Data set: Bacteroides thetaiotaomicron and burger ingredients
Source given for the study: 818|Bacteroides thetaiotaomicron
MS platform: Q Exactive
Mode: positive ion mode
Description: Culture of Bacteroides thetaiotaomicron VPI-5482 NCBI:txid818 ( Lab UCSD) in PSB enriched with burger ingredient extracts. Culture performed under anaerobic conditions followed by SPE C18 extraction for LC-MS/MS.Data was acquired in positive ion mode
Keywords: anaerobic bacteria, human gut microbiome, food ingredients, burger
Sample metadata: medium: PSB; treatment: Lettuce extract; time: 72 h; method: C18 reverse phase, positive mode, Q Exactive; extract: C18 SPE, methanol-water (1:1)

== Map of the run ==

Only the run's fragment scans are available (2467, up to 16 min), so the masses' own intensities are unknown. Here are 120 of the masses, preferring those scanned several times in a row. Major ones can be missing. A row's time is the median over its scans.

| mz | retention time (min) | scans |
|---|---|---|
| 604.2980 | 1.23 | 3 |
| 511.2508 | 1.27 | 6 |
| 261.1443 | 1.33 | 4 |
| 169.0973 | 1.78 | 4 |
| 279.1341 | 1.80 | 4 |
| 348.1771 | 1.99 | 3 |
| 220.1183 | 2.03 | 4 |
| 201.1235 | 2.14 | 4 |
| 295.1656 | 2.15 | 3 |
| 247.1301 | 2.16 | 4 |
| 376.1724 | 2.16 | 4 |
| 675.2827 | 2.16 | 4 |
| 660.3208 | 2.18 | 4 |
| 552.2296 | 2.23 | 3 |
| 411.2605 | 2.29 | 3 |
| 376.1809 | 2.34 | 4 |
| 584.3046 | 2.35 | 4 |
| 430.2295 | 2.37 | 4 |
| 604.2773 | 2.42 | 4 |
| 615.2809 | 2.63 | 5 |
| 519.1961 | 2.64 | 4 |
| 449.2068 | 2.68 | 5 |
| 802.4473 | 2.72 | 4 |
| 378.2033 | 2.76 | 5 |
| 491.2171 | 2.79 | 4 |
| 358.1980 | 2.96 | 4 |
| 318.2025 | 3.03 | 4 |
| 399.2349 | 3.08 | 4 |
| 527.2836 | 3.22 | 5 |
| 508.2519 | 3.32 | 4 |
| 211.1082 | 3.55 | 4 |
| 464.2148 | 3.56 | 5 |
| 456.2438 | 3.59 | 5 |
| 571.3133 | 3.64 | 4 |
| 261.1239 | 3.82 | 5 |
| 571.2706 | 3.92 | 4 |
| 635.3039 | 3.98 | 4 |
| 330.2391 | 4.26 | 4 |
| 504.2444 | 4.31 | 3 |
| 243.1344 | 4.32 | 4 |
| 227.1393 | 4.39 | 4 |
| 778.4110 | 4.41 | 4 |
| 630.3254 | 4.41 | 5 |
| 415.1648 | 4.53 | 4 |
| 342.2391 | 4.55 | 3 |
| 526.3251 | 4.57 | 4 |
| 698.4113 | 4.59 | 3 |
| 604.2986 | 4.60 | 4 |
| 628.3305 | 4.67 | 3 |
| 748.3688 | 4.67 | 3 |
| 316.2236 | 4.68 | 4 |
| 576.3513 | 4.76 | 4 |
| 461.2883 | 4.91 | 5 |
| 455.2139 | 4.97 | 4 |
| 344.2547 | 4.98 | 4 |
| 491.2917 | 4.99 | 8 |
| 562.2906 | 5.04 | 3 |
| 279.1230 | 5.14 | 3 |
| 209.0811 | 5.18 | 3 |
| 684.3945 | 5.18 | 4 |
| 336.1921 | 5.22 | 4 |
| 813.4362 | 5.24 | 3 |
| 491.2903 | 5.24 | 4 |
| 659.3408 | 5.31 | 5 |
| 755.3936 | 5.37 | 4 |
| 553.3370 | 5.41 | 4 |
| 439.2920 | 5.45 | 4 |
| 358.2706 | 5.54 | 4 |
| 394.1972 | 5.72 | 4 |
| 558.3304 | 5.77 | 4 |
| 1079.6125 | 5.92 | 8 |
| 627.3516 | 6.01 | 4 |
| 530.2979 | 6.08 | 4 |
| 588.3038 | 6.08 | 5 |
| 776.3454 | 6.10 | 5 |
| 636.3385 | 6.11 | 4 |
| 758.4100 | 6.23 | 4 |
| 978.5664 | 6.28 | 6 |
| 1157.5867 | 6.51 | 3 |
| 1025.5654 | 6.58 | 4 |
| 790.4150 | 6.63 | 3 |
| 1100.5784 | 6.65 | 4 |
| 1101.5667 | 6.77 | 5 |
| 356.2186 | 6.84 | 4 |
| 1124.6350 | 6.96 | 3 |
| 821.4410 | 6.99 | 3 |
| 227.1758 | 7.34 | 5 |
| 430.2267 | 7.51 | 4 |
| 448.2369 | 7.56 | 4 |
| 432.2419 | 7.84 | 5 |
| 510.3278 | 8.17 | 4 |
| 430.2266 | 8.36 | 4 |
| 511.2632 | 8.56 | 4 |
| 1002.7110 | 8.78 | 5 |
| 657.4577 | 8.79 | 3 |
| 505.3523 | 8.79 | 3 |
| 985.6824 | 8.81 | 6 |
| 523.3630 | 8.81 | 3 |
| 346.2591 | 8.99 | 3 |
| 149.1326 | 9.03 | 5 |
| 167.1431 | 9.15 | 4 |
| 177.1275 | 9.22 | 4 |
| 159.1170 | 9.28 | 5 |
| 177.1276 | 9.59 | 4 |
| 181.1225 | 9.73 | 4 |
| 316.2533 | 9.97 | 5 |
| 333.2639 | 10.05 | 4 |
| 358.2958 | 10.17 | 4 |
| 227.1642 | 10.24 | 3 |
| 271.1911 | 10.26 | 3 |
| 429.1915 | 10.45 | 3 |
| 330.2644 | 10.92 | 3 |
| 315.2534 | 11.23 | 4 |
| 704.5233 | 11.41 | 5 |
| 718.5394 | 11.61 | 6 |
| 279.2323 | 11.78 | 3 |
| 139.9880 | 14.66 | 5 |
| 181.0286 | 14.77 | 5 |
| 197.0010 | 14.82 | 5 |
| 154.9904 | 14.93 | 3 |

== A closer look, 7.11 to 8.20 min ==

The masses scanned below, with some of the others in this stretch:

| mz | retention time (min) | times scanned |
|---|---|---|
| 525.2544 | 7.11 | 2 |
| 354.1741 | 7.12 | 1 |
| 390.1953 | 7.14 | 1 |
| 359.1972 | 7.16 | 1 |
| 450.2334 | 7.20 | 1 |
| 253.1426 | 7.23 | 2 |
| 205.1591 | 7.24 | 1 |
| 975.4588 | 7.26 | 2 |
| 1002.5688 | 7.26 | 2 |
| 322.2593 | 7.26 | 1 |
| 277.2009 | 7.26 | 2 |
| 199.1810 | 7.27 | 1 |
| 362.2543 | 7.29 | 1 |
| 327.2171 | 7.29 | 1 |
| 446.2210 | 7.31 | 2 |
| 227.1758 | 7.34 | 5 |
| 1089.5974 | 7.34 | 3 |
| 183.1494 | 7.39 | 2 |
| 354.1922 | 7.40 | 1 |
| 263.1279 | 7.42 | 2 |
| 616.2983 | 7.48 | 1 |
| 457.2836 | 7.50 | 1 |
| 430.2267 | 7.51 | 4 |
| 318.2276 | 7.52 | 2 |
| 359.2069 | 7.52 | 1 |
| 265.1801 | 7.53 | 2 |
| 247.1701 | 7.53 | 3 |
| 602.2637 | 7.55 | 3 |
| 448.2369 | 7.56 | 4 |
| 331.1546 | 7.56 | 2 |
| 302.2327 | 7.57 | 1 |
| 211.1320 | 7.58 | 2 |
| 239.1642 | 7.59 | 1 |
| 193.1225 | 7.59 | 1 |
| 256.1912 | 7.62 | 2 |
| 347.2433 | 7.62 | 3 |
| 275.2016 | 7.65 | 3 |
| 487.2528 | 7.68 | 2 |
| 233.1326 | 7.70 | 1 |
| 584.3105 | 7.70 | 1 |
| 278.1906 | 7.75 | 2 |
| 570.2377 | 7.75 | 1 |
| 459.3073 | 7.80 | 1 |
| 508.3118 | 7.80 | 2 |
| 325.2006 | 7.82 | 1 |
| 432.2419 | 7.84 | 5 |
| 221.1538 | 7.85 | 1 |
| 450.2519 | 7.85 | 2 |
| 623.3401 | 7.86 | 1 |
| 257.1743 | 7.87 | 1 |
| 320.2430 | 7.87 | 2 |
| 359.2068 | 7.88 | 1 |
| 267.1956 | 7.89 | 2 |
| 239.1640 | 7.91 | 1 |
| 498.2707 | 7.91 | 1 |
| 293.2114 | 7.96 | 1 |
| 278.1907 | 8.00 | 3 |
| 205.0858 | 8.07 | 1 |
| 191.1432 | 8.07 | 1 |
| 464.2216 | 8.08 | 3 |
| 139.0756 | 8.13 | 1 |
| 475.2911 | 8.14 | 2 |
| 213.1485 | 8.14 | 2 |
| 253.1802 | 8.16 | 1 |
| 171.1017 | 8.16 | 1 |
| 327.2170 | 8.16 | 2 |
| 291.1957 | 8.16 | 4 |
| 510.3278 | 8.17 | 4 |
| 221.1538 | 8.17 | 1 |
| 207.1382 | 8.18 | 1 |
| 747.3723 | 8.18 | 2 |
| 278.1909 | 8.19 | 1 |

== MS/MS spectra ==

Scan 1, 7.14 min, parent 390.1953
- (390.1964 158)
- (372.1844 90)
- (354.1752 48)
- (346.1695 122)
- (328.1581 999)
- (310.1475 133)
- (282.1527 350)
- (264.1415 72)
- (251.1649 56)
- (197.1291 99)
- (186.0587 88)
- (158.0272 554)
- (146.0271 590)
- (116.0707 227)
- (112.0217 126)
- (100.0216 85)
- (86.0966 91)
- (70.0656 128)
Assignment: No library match. Formula candidates: C18H32NO6S+ 0.83. If right, neutral C18H31NO6S, [M+H]+. If C18H32NO6S+: fragment formulas: 372.1844 C18H30NO5S+, 346.1695 C16H28NO5S+, 328.1581 C16H26NO4S+, 310.1475 C16H24NO3S+, 282.1527 C15H24NO2S+, 264.1415 C15H22NOS+, 251.1649 C15H23O3+, 186.0587 C8H12NO2S+, 158.0272 C6H8NO2S+, 146.0271 C5H8NO2S+, 116.0707 C5H10NO2+, 112.0217 C5H6NS+, 100.0216 C4H6NS+, 86.0966 C5H12N+, 70.0656 C4H8N+.

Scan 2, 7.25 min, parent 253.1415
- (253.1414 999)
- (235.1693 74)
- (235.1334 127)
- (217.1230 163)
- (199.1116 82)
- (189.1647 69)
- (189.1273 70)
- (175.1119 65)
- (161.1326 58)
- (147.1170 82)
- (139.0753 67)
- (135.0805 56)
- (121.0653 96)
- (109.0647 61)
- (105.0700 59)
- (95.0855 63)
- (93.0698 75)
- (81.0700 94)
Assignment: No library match. No formula scored well. By mass alone: 135.0805 C9H11O+, 109.0647 C7H9O+, 95.0855 C7H11+, 93.0698 C7H9+, 81.0700 C6H9+.

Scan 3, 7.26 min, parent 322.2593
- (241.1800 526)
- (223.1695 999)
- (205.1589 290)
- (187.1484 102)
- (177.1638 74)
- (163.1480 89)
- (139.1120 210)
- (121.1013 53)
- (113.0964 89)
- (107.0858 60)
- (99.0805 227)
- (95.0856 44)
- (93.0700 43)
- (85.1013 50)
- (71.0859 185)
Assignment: Tentative composition C16H36NO5+.
Peak formulas, by exact mass: 71.0859 = C5H11+; 85.1013 = C6H13+; 93.0700 = C7H9+; 95.0856 = C7H11+; 99.0805 = C6H11O+; 107.0858 = C8H11+; 113.0964 = C7H13O+; 121.1013 = C9H13+; 139.1120 = C9H15O+; 163.1480 = C12H19+; 177.1638 = C13H21+; 205.1589 = C14H21O+; 223.1695 = C14H23O2+; 241.1800 = C14H25O3+

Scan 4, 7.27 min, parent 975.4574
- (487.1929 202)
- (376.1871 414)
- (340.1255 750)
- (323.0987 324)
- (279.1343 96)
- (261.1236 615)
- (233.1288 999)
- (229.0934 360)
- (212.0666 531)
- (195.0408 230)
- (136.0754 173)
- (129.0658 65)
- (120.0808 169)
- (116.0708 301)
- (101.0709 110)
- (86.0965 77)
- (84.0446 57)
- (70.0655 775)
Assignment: C47H63N10O13+; most likely C47H62N10O13 as [M+H]+. No structure assigned. Class: Polypeptides.
Peak formulas, by exact mass: 70.0655 = C4H8N+; 84.0446 = C4H6NO+; 86.0965 = C5H12N+; 101.0709 = C4H9N2O+; 116.0708 = C5H10NO2+; 120.0808 = C8H10N+; 129.0658 = C5H9N2O2+; 136.0754 = C8H10NO+; 212.0666 = C8H10N3O4+; 229.0934 = C8H13N4O4+; 233.1288 = C13H17N2O2+; 261.1236 = C14H17N2O3+; 279.1343 = C14H19N2O4+; 340.1255 = C13H18N5O6+

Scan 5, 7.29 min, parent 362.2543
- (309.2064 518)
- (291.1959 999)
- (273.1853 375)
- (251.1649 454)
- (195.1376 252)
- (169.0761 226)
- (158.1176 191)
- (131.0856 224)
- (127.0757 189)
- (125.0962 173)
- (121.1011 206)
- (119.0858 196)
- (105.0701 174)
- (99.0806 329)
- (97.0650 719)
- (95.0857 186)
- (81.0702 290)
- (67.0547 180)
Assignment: C18H36NO6+; most likely C18H32O6 as [M+NH4]+. No structure assigned.
Peak formulas, by exact mass: 67.0547 = C5H7+; 81.0702 = C6H9+; 95.0857 = C7H11+; 97.0650 = C6H9O+; 99.0806 = C6H11O+; 105.0701 = C8H9+; 119.0858 = C9H11+; 121.1011 = C9H13+; 125.0962 = C8H13O+; 127.0757 = C7H11O2+; 131.0856 = C10H11+; 158.1176 = C8H16NO2+; 195.1376 = C12H19O2+; 251.1649 = C15H23O3+; 273.1853 = C18H25O2+; 291.1959 = C18H27O3+; 309.2064 = C18H29O4+
Chance of each structure for C18H32O6 [M+NH4]+: 6% delta10-13-PhytoF, CCC1OC(C(O)C=CC(O)CCCCCCCC(=O)O)CC1O; 6% delta14-10-PhytoF, CCC(O)C=CC1OC(C(O)CCCCCCCC(=O)O)CC1O; 5% delta14-9-PhytoF, CCC(O)C=CC(O)C1CC(O)C(CCCCCCCC(=O)O)O1; 4% FA 18:2+4O, CCC(O)C1CC(O)C(C=CC(O)CCCCCCCC(=O)O)O1; 79% something else

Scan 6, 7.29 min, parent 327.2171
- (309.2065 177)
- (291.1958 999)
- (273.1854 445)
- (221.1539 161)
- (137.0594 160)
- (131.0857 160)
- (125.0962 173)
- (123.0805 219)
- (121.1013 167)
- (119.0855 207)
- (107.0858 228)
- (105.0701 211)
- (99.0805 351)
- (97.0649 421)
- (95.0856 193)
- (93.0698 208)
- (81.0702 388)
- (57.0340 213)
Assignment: Elutes with scan 5, and the two masses fit one molecule, C18H32O6, as [M+NH4]+ there and [M+H-H2O]+ here. Going by this scan only: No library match. No formula scored well. Losses from the precursor: H2O to 309.2065, 2 H2O to 291.1958, 3 H2O to 273.1854. By mass alone: 125.0962 C8H13O+, 123.0805 C8H11O+, 121.1013 C9H13+, 119.0855 C9H11+, 107.0858 C8H11+, 105.0701 C8H9+, 99.0805 C6H11O+, 97.0649 C6H9O+, 95.0856 C7H11+, 93.0698 C7H9+, 81.0702 C6H9+, 57.0340 C3H5O+.

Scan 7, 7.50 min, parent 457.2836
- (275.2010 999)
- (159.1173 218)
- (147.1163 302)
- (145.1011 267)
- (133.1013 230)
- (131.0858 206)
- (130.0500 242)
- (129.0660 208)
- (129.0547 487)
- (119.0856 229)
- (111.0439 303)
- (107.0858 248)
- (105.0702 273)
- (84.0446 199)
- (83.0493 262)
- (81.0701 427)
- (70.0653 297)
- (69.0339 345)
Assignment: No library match. No formula scored well. By mass alone: 159.1173 C12H15+, 145.1011 C11H13+, 133.1013 C10H13+, 131.0858 C10H11+, 130.0500 C5H8NO3+, 129.0660 C5H9N2O2+, 129.0547 C6H9O3+, 119.0856 C9H11+, 111.0439 C6H7O2+, 107.0858 C8H11+, 105.0702 C8H9+, 84.0446 C4H6NO+, 83.0493 C5H7O+, 81.0701 C6H9+, 70.0653 C4H8N+, 69.0339 C4H5O+.

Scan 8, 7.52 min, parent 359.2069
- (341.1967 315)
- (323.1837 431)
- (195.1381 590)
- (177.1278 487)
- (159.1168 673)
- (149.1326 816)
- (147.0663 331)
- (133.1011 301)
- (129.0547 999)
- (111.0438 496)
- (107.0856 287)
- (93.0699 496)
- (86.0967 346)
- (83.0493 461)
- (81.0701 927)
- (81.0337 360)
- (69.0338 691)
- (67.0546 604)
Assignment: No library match. No formula scored well. Losses from the precursor: H2O to 341.1967. By mass alone: 159.1168 C12H15+, 149.1326 C11H17+, 147.0663 C7H7N4+, 133.1011 C10H13+, 129.0547 C6H9O3+, 111.0438 C6H7O2+, 107.0856 C8H11+, 93.0699 C7H9+, 86.0967 C5H12N+, 83.0493 C5H7O+, 81.0701 C6H9+, 81.0337 C5H5O+, 69.0338 C4H5O+, 67.0546 C5H7+.

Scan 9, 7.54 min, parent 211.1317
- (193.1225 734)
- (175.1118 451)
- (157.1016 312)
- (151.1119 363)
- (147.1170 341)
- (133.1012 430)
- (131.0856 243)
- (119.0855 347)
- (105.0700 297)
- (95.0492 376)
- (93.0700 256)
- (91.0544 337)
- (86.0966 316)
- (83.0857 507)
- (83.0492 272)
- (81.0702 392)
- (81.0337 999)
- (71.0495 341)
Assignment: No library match. No formula scored well. By mass alone: 151.1119 C10H15O+, 147.1170 C11H15+, 133.1012 C10H13+, 119.0855 C9H11+, 105.0700 C8H9+, 95.0492 C6H7O+, 93.0700 C7H9+, 91.0544 C7H7+, 86.0966 C5H12N+, 83.0857 C6H11+, 83.0492 C5H7O+, 81.0702 C6H9+, 81.0337 C5H5O+, 71.0495 C4H7O+.

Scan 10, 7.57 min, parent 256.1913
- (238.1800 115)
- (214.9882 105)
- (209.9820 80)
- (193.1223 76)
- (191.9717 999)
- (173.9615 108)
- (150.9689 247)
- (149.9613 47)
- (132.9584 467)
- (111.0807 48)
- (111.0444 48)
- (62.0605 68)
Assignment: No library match. No formula scored well. Losses from the precursor: H2O to 238.1800. By mass alone: 62.0605 C2H8NO+.

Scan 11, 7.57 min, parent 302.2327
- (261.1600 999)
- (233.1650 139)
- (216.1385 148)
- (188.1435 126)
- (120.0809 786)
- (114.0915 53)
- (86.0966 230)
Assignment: Tentative composition C16H32NO4+. This ion alone may not settle the call. Some main peaks are unassigned, so the spectrum may be mixed.

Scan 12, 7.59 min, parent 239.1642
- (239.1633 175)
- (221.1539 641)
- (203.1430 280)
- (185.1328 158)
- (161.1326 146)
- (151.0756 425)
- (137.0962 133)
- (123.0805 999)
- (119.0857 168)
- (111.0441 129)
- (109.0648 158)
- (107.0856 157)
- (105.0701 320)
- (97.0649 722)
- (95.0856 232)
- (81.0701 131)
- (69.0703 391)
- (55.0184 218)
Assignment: Composition C14H23O3+; not identified further. A better scan would help confirm this.
Peak formulas, by exact mass: 55.0184 = C3H3O+; 69.0703 = C5H9+; 81.0701 = C6H9+; 95.0856 = C7H11+; 97.0649 = C6H9O+; 105.0701 = C8H9+; 107.0856 = C8H11+; 109.0648 = C7H9O+; 111.0441 = C6H7O2+; 119.0857 = C9H11+; 123.0805 = C8H11O+; 137.0962 = C9H13O+; 151.0756 = C9H11O2+; 161.1326 = C12H17+; 185.1328 = C14H17+; 203.1430 = C14H19O+; 221.1539 = C14H21O2+; 239.1633 = precursor

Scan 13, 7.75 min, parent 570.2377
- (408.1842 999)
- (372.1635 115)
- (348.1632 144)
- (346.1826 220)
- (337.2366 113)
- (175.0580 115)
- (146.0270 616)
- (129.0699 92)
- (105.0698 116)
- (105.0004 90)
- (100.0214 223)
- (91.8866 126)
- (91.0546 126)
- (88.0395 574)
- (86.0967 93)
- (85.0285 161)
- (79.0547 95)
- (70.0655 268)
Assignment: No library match. Formula candidates: C27H40NO10S+ 0.61. If C27H40NO10S+: assigned product ions: 408.1842 C21H30NO5S+, 372.1635 C21H26NO3S+, 348.1632 C19H26NO3S+, 346.1826 C20H28NO2S+, 337.2366 C20H33O4+, 175.0580 C11H11S+, 129.0699 C10H9+, 105.0698 C8H9+, 105.0004 C3H5O2S+, 91.0546 C7H7+, 85.0285 C4H5O2+, 79.0547 C6H7+. Losses from the precursor: C6H10O5 to 408.1842.

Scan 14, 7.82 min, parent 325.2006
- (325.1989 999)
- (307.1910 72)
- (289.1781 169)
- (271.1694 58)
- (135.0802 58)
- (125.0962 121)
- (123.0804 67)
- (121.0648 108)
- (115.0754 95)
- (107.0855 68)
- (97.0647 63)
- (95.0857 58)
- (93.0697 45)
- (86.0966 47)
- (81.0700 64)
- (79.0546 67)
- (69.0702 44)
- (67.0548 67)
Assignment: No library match. No formula scored well. Losses from the precursor: H2O to 307.1910, 3 H2O to 271.1694. By mass alone: 125.0962 C8H13O+, 123.0804 C8H11O+, 121.0648 C8H9O+, 115.0754 C6H11O2+, 107.0855 C8H11+, 97.0647 C6H9O+, 95.0857 C7H11+, 93.0697 C7H9+, 86.0966 C5H12N+, 81.0700 C6H9+, 79.0546 C6H7+, 69.0702 C5H9+, 67.0548 C5H7+.

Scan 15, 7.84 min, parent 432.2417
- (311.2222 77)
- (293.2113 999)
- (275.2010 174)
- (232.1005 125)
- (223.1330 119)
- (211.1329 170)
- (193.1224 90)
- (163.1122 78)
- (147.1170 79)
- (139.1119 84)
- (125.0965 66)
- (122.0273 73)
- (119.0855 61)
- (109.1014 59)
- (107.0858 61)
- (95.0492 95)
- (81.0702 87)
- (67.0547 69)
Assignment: C21H38NO6S+; most likely C21H37NO6S as [M+H]+. No structure assigned.
Peak formulas, by exact mass: 67.0547 = C5H7+; 81.0702 = C6H9+; 95.0492 = C6H7O+; 107.0858 = C8H11+; 109.1014 = C8H13+; 119.0855 = C9H11+; 122.0273 = C3H8NO2S+; 125.0965 = C8H13O+; 139.1119 = C9H15O+; 147.1170 = C11H15+; 163.1122 = C11H15O+; 193.1224 = C12H17O2+; 211.1329 = C12H19O3+; 223.1330 = C13H19O3+; 232.1005 = C10H18NO3S+; 275.2010 = C18H27O2+; 293.2113 = C18H29O3+; 311.2222 = C18H31O4+

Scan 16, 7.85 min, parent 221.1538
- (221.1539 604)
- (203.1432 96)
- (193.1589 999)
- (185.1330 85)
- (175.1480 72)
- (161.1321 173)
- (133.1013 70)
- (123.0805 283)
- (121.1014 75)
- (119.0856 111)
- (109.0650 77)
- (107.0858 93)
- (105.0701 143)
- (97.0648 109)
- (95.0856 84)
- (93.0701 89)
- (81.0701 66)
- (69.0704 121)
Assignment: Composition C14H21O2+; not identified further.
Peak formulas, by exact mass: 69.0704 = C5H9+; 81.0701 = C6H9+; 93.0701 = C7H9+; 95.0856 = C7H11+; 97.0648 = C6H9O+; 105.0701 = C8H9+; 107.0858 = C8H11+; 109.0650 = C7H9O+; 119.0856 = C9H11+; 121.1014 = C9H13+; 123.0805 = C8H11O+; 133.1013 = C10H13+; 161.1321 = C12H17+; 175.1480 = C13H19+; 185.1330 = C14H17+; 193.1589 = C13H21O+; 203.1432 = C14H19O+; 221.1539 = precursor

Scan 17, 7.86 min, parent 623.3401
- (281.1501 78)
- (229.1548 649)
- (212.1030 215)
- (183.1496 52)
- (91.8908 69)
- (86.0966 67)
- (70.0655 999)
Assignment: C29H47N6O9+; most likely C29H46N6O9 as [M+H]+. No structure assigned.
Peak formulas, by exact mass: 70.0655 = C4H8N+; 86.0966 = C5H12N+; 183.1496 = C10H19N2O+; 212.1030 = C9H14N3O3+; 229.1548 = C11H21N2O3+; 281.1501 = C14H21N2O4+

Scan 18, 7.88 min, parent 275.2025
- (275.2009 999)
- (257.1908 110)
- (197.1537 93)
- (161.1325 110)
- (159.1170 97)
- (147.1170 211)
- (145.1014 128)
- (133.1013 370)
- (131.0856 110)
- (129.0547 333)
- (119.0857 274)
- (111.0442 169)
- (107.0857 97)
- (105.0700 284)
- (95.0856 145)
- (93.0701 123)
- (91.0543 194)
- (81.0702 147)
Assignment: Tentative composition C18H27O2+.
Peak formulas, by exact mass: 81.0702 = C6H9+; 91.0543 = C7H7+; 93.0701 = C7H9+; 95.0856 = C7H11+; 105.0700 = C8H9+; 107.0857 = C8H11+; 111.0442 = C6H7O2+; 119.0857 = C9H11+; 131.0856 = C10H11+; 133.1013 = C10H13+; 145.1014 = C11H13+; 147.1170 = C11H15+; 159.1170 = C12H15+; 161.1325 = C12H17+; 197.1537 = C12H21O2+; 257.1908 = C18H25O+; 275.2009 = precursor

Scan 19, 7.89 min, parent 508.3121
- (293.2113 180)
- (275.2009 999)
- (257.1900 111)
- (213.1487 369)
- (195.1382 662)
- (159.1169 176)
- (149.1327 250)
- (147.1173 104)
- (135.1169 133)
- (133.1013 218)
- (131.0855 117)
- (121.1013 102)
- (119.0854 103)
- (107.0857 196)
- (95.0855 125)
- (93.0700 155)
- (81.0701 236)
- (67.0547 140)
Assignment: C24H46NO10+; most likely C24H42O10 as [M+NH4]+. No structure assigned.
Peak formulas, by exact mass: 67.0547 = C5H7+; 81.0701 = C6H9+; 93.0700 = C7H9+; 95.0855 = C7H11+; 107.0857 = C8H11+; 119.0854 = C9H11+; 121.1013 = C9H13+; 131.0855 = C10H11+; 133.1013 = C10H13+; 135.1169 = C10H15+; 147.1173 = C11H15+; 149.1327 = C11H17+; 159.1169 = C12H15+; 195.1382 = C12H19O2+; 213.1487 = C12H21O3+; 257.1900 = C18H25O+; 275.2009 = C18H27O2+

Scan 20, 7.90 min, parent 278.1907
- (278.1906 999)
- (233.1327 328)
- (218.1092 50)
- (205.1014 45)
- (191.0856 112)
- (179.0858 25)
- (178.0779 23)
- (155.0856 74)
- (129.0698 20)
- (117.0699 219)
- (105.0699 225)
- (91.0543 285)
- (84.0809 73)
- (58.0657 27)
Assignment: [M+H]+, C20H23N, CN(C)CCC=C1c2ccccc2CCc2ccccc21, Amitriptyline [level 2].
Peak formulas, by exact mass: 58.0657 = C3H8N+ dimethyliminium; 84.0809 = C5H10N+; 91.0543 = C7H7+ benzyl/tropylium; 105.0699 = C8H9+; 117.0699 = C9H9+; 129.0698 = C10H9+; 155.0856 = C12H11+; 179.0858 = C14H11+; 191.0856 = C15H11+; 205.1014 = C16H13+ from *C=C1c2ccccc2CCc2ccccc21; 218.1092 = C17H14+•; 233.1327 = C18H17+; 278.1906 = precursor

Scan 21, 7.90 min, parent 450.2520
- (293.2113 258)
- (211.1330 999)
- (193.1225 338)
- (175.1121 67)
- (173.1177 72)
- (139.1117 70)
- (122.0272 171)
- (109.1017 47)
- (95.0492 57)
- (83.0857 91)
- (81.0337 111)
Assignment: C21H40NO7S+; most likely C21H39NO7S as [M+H]+. No structure assigned.
Peak formulas, by exact mass: 81.0337 = C5H5O+; 83.0857 = C6H11+; 95.0492 = C6H7O+; 109.1017 = C8H13+; 122.0272 = C3H8NO2S+; 139.1117 = C9H15O+; 173.1177 = C9H17O3+; 175.1121 = C12H15O+; 193.1225 = C12H17O2+; 211.1330 = C12H19O3+; 293.2113 = C18H29O3+

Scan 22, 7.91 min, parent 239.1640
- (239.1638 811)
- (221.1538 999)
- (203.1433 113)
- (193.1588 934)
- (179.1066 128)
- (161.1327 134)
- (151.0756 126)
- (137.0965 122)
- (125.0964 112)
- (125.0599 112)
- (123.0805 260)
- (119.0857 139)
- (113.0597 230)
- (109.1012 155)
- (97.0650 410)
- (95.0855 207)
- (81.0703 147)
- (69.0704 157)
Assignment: Composition C14H23O3+; not identified further.
Peak formulas, by exact mass: 69.0704 = C5H9+; 81.0703 = C6H9+; 95.0855 = C7H11+; 97.0650 = C6H9O+; 109.1012 = C8H13+; 113.0597 = C6H9O2+; 119.0857 = C9H11+; 123.0805 = C8H11O+; 125.0599 = C7H9O2+; 125.0964 = C8H13O+; 137.0965 = C9H13O+; 151.0756 = C9H11O2+; 161.1327 = C12H17+; 179.1066 = C11H15O2+; 193.1588 = C13H21O+; 203.1433 = C14H19O+; 221.1538 = C14H21O2+; 239.1638 = precursor

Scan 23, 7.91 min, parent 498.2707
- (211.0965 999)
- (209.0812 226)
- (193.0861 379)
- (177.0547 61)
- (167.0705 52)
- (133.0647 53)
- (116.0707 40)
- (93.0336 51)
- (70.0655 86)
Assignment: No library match. Formula candidates: C25H40NO9+ 0.89. If C25H40NO9+: assigned product ions: 211.0965 C11H15O4+, 209.0812 C11H13O4+, 193.0861 C11H13O3+, 177.0547 C10H9O3+, 167.0705 C9H11O3+, 133.0647 C9H9O+, 93.0336 C6H5O+.

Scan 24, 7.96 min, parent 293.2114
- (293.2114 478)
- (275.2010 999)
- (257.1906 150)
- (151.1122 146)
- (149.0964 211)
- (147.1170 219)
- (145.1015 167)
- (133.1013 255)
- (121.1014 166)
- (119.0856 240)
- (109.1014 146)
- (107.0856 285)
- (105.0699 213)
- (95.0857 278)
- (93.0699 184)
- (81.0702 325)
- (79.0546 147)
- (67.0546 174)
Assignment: Composition C18H29O3+; not identified further.
Peak formulas, by exact mass: 67.0546 = C5H7+; 79.0546 = C6H7+; 81.0702 = C6H9+; 93.0699 = C7H9+; 95.0857 = C7H11+; 105.0699 = C8H9+; 107.0856 = C8H11+; 109.1014 = C8H13+; 119.0856 = C9H11+; 121.1014 = C9H13+; 133.1013 = C10H13+; 145.1015 = C11H13+; 147.1170 = C11H15+; 149.0964 = C10H13O+; 151.1122 = C10H15O+; 257.1906 = C18H25O+; 275.2010 = C18H27O2+; 293.2114 = precursor

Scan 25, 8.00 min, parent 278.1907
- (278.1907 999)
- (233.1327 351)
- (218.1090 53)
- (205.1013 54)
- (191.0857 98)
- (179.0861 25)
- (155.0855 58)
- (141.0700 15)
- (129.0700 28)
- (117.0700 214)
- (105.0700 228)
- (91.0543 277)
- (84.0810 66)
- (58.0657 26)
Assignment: Neutral formula C20H23N ([M+H]+); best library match Amitriptyline, SMILES CN(C)CCC=C1c2ccccc2CCc2ccccc21.
Peak formulas, by exact mass: 58.0657 = C3H8N+ dimethyliminium; 84.0810 = C5H10N+; 91.0543 = C7H7+ benzyl/tropylium; 105.0700 = C8H9+; 117.0700 = C9H9+; 129.0700 = C10H9+; 141.0700 = C11H9+; 155.0855 = C12H11+; 179.0861 = C14H11+; 191.0857 = C15H11+; 205.1013 = C16H13+ from *C=C1c2ccccc2CCc2ccccc21; 218.1090 = C17H14+•; 233.1327 = C18H17+; 278.1907 = precursor

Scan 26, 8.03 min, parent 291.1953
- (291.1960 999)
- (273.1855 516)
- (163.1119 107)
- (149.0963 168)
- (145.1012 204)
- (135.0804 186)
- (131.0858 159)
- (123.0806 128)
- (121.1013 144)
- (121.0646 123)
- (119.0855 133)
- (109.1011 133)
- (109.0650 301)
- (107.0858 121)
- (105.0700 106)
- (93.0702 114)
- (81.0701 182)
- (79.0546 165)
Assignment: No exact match. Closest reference: FA 18:2;O3 ([M+H-2H2O]+ 293.2111), shifted by -2.0157 (-H2). 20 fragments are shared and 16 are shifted. Ion formula C18H27O3+. The scaffold is a hypothesis.
Peak formulas, by exact mass: 79.0546 = C6H7+; 81.0701 = C6H9+; 93.0702 = C7H9+; 105.0700 = C8H9+; 107.0858 = C8H11+; 109.0650 = C7H9O+; 109.1011 = C8H13+; 119.0855 = C9H11+; 121.0646 = C8H9O+; 121.1013 = C9H13+; 123.0806 = C8H11O+; 131.0858 = C10H11+; 135.0804 = C9H11O+; 145.1012 = C11H13+; 149.0963 = C10H13O+; 163.1119 = C11H15O+; 273.1855 = C18H25O2+; 291.1960 = precursor

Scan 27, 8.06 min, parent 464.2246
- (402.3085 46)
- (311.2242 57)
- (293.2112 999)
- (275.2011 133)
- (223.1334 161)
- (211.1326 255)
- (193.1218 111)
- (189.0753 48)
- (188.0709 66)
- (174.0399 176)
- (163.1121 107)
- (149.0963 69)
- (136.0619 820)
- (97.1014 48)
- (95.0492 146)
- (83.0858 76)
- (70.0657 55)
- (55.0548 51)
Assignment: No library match. No formula scored well. By mass alone: 174.0399 C6H8NO5+, 163.1121 C11H15O+, 149.0963 C10H13O+, 136.0619 C5H6N5+, 95.0492 C6H7O+, 83.0858 C6H11+, 70.0657 C4H8N+, 55.0548 C4H7+.

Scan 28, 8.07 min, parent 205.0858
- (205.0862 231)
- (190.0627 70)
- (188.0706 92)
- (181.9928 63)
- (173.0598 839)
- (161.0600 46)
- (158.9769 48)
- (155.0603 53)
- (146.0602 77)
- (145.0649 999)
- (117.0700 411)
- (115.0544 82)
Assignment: C12H13O3+; most likely C12H12O3 as [M+H]+. No structure assigned.
Peak formulas, by exact mass: 115.0544 = C9H7+; 117.0700 = C9H9+; 145.0649 = C10H9O+; 161.0600 = C10H9O2+; 173.0598 = C11H9O2+; 205.0862 = precursor

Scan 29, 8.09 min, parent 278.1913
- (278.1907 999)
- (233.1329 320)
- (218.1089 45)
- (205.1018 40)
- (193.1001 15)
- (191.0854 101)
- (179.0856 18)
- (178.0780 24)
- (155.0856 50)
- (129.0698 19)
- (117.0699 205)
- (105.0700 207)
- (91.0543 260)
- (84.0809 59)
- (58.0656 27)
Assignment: C20H23N, seen as [M+H]+. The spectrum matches Amitriptyline, CN(C)CCC=C1c2ccccc2CCc2ccccc21 (MSI level 2).
Peak formulas, by exact mass: 58.0656 = C3H8N+ dimethyliminium; 84.0809 = C5H10N+; 91.0543 = C7H7+ benzyl/tropylium; 105.0700 = C8H9+; 117.0699 = C9H9+; 129.0698 = C10H9+; 155.0856 = C12H11+; 179.0856 = C14H11+; 191.0854 = C15H11+; 205.1018 = C16H13+ from *C=C1c2ccccc2CCc2ccccc21; 218.1089 = C17H14+•; 233.1329 = C18H17+; 278.1907 = precursor

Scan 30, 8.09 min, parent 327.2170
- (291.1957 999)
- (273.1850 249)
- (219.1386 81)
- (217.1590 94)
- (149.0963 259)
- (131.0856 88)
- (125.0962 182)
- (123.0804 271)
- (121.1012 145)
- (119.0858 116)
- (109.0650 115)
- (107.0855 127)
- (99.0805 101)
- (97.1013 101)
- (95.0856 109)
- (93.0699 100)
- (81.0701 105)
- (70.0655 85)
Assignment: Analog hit: FA 18:2;O3 | [M+H-H2O]+ | delta +15.9949 | +O. (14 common, 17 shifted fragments) Ion formula C18H31O5+. The formula is firmer than the structure.
Peak formulas, by exact mass: 81.0701 = C6H9+; 93.0699 = C7H9+; 95.0856 = C7H11+; 97.1013 = C7H13+; 99.0805 = C6H11O+; 107.0855 = C8H11+; 109.0650 = C7H9O+; 119.0858 = C9H11+; 121.1012 = C9H13+; 123.0804 = C8H11O+; 125.0962 = C8H13O+; 131.0856 = C10H11+; 149.0963 = C10H13O+; 273.1850 = C18H25O2+; 291.1957 = C18H27O3+

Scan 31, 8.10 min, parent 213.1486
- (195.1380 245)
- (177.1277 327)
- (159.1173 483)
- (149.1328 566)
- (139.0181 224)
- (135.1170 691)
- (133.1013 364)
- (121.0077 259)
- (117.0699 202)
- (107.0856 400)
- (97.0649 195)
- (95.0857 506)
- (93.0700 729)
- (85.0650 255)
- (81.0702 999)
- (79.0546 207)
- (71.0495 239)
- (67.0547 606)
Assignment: Composition C12H21O3+; not identified further.
Peak formulas, by exact mass: 67.0547 = C5H7+; 71.0495 = C4H7O+; 79.0546 = C6H7+; 81.0702 = C6H9+; 85.0650 = C5H9O+; 93.0700 = C7H9+; 95.0857 = C7H11+; 97.0649 = C6H9O+; 107.0856 = C8H11+; 117.0699 = C9H9+; 133.1013 = C10H13+; 135.1170 = C10H15+; 149.1328 = C11H17+; 159.1173 = C12H15+; 177.1277 = C12H17O+; 195.1380 = C12H19O2+

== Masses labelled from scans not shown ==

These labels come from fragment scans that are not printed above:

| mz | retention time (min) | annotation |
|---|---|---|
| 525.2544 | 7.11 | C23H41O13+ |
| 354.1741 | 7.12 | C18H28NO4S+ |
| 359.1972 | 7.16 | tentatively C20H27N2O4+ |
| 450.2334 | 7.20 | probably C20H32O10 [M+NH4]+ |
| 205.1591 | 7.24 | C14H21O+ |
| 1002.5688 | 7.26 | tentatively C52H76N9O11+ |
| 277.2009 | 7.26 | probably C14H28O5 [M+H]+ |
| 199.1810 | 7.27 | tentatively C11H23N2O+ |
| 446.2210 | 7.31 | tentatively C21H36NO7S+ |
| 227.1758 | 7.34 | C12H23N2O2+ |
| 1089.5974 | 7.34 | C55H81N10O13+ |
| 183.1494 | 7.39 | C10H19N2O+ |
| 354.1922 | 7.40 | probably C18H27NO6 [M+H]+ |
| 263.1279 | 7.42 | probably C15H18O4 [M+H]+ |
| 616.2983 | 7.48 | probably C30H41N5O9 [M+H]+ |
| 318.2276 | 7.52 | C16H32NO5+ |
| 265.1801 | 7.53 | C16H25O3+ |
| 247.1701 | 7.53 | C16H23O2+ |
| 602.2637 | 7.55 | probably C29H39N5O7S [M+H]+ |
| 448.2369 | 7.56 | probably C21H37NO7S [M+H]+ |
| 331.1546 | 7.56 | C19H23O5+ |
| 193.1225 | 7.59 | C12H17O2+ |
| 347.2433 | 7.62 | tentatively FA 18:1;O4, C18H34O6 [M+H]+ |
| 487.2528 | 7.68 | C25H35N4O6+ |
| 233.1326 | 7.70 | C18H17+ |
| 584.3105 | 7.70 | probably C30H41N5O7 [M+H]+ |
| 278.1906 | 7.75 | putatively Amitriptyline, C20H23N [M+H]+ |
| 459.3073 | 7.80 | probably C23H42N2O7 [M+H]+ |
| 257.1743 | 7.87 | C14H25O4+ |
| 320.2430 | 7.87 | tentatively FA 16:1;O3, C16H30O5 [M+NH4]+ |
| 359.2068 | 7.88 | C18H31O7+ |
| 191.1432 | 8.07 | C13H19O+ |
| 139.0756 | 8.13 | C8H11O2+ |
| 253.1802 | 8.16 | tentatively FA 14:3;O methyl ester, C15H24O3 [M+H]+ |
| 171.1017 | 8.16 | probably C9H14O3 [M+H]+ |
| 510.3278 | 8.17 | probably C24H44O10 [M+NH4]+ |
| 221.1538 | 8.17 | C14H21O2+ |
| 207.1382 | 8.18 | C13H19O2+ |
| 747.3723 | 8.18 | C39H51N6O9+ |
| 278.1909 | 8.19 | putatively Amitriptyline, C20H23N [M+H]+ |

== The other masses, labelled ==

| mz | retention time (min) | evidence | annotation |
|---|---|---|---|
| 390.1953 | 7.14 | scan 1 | no label |
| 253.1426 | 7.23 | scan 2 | no label |
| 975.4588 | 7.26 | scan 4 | probably C47H62N10O13 [M+H]+ |
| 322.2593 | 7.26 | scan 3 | tentatively C16H36NO5+ |
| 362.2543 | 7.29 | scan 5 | probably C18H32O6 [M+NH4]+ |
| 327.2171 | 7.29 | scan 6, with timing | probably [M+H-H2O]+ of the molecule that gives 362.2543 (C18H32O6) |
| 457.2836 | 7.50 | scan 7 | no label |
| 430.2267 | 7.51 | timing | probably [M+H-H2O]+ of the molecule that gives 448.2369 (C21H37NO7S) |
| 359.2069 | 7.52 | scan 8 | no label |
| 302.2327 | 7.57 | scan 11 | tentatively C16H32NO4+ (the spectrum may be mixed) |
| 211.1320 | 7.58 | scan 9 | no label |
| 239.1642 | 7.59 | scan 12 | probably C14H23O3+ |
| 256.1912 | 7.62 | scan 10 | no label |
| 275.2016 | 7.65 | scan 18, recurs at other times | tentatively C18H27O2+ (perhaps background, or a peak's tail) |
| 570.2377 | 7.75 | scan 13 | no label |
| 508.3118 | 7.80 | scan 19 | probably C24H42O10 [M+NH4]+ |
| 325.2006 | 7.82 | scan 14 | no label |
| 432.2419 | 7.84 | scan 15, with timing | probably [M+H-H2O]+ of the molecule that gives 450.2519 (C21H39NO7S) |
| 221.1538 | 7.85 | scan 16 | C14H21O2+ |
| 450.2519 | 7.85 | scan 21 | probably C21H39NO7S [M+H]+ |
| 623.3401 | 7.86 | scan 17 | probably C29H46N6O9 [M+H]+ |
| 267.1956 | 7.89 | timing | probably [M+H-2H2O]+ of the molecule that gives 320.2430 (tentatively FA 16:1;O3) |
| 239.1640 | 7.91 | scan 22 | C14H23O3+ |
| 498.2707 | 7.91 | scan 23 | no label |
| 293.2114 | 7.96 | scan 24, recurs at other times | C18H29O3+ (perhaps background, or a peak's tail) |
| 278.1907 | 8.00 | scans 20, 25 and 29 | putatively Amitriptyline, C20H23N [M+H]+ |
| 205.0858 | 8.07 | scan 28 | probably C12H12O3 [M+H]+ |
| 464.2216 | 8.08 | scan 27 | no label |
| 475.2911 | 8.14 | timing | probably [M+H-H2O]+ of the molecule that gives 510.3278 (C24H44O10) |
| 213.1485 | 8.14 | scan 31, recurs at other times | C12H21O3+ (perhaps background, or a peak's tail) |
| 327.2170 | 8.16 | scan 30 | C18H31O5+ |
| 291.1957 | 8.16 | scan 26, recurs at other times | C18H27O3+ (perhaps background, or a peak's tail) |

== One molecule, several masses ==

- At 7.29 min, 2 masses probably come from one molecule, C18H32O6: 362.2543 [M+NH4]+ and 327.2171 [M+H-H2O]+.
- At 7.56 min, 2 masses probably come from one molecule, C21H37NO7S: 448.2369 [M+H]+ and 430.2267 [M+H-H2O]+.
- At 7.85 min, 2 masses probably come from one molecule, C21H39NO7S: 450.2519 [M+H]+ and 432.2419 [M+H-H2O]+.
- At 7.87 min, 2 masses probably come from one molecule, tentatively FA 16:1;O3 (C16H30O5): 320.2430 [M+NH4]+ and 267.1956 [M+H-2H2O]+.
- At 8.17 min, 2 masses probably come from one molecule, C24H44O10: 510.3278 [M+NH4]+ and 475.2911 [M+H-H2O]+.